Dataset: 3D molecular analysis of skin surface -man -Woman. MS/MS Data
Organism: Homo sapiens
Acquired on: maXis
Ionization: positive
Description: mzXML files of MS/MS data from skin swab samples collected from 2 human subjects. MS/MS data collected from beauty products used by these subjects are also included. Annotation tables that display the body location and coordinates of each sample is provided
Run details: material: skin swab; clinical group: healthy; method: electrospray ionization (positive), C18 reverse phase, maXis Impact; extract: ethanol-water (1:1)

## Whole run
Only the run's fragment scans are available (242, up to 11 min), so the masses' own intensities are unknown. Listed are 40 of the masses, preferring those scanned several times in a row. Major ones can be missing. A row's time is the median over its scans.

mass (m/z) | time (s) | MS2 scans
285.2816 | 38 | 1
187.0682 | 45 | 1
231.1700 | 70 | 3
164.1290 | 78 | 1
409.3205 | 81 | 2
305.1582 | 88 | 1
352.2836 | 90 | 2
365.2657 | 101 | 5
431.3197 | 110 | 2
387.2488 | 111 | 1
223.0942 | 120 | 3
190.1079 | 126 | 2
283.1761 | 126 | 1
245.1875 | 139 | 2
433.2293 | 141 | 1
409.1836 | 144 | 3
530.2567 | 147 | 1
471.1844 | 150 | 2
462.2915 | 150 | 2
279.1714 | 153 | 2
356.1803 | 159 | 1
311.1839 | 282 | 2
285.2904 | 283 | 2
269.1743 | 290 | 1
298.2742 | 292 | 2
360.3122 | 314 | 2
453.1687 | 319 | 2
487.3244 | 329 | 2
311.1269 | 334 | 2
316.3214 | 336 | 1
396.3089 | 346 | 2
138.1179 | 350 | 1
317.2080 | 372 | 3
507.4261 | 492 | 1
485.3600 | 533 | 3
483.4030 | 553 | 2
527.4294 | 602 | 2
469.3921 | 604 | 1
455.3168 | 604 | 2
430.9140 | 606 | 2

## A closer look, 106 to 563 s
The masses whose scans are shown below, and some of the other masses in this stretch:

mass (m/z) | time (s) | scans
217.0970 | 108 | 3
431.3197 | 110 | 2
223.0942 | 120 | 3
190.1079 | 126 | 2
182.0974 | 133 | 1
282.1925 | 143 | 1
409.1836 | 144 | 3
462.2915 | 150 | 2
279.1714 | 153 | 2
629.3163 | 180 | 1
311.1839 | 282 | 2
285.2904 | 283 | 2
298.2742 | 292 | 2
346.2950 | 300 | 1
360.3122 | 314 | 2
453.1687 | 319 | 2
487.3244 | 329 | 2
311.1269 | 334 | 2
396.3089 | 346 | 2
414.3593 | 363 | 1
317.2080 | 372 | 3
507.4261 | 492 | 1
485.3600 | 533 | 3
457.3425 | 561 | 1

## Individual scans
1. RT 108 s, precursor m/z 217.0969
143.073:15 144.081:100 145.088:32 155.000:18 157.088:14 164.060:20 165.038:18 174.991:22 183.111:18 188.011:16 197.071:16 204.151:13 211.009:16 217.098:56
Tentative composition C12H13N2O2+.

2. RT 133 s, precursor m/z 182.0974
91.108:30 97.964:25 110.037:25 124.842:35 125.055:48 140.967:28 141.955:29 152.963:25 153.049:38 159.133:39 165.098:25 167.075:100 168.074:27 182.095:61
Tentative composition C13H12N+. May be an in-source fragment. Some main peaks are unassigned, so the spectrum may be mixed.

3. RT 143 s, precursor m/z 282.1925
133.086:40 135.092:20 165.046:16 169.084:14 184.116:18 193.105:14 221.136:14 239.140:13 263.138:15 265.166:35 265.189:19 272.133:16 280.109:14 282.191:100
Tentative composition C12H28NO6+.

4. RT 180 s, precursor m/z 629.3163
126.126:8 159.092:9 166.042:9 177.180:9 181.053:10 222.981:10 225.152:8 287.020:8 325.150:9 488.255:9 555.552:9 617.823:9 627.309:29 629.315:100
Tentative composition C26H54KO14+. Another ion of the same compound would help confirm this.

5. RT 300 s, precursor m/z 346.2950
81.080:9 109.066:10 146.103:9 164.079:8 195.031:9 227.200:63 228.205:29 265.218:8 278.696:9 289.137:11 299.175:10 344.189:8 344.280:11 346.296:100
Tentative composition C19H40NO4+.

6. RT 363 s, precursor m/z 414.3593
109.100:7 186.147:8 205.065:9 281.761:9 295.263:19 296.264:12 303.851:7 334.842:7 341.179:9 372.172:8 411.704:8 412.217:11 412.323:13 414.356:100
Tentative composition C24H48NO4+. Another ion of the same compound would help confirm this.

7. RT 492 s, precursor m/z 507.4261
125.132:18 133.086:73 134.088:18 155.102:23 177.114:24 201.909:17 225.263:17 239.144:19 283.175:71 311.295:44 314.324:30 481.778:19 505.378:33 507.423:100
Tentative composition C28H59O7+. Some main peaks are unassigned, so the spectrum may be mixed.

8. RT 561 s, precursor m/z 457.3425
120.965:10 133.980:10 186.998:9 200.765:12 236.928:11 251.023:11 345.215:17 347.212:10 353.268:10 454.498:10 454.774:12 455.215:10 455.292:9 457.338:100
Tentatively Tris(2-ethylhexyl)phosphate, CCCCC(CC)COP(=O)(OCC(CC)CCCC)OCC(CC)CCCC (C24H51O4P, [M+Na]+).

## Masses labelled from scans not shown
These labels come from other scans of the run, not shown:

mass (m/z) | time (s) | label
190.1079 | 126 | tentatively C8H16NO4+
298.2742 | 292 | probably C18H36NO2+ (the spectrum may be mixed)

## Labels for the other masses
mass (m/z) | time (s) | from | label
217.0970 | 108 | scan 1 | tentatively C12H13N2O2+
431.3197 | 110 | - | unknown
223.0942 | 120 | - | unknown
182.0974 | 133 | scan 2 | tentatively C13H12N+ (the spectrum may be mixed)
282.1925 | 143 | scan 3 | tentatively C12H28NO6+
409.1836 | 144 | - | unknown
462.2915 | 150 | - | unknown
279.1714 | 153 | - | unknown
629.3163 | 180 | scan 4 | tentatively C26H54KO14+
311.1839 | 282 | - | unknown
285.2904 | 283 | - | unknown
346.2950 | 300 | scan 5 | tentatively C19H40NO4+
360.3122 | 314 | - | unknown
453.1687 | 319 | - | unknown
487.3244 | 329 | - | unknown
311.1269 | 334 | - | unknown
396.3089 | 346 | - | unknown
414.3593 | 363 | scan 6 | tentatively C24H48NO4+
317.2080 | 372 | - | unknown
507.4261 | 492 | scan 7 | tentatively C28H59O7+ (the spectrum may be mixed)
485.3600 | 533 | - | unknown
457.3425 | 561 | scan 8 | tentatively Tris(2-ethylhexyl)phosphate, C24H51O4P [M+Na]+, usually a lab contaminant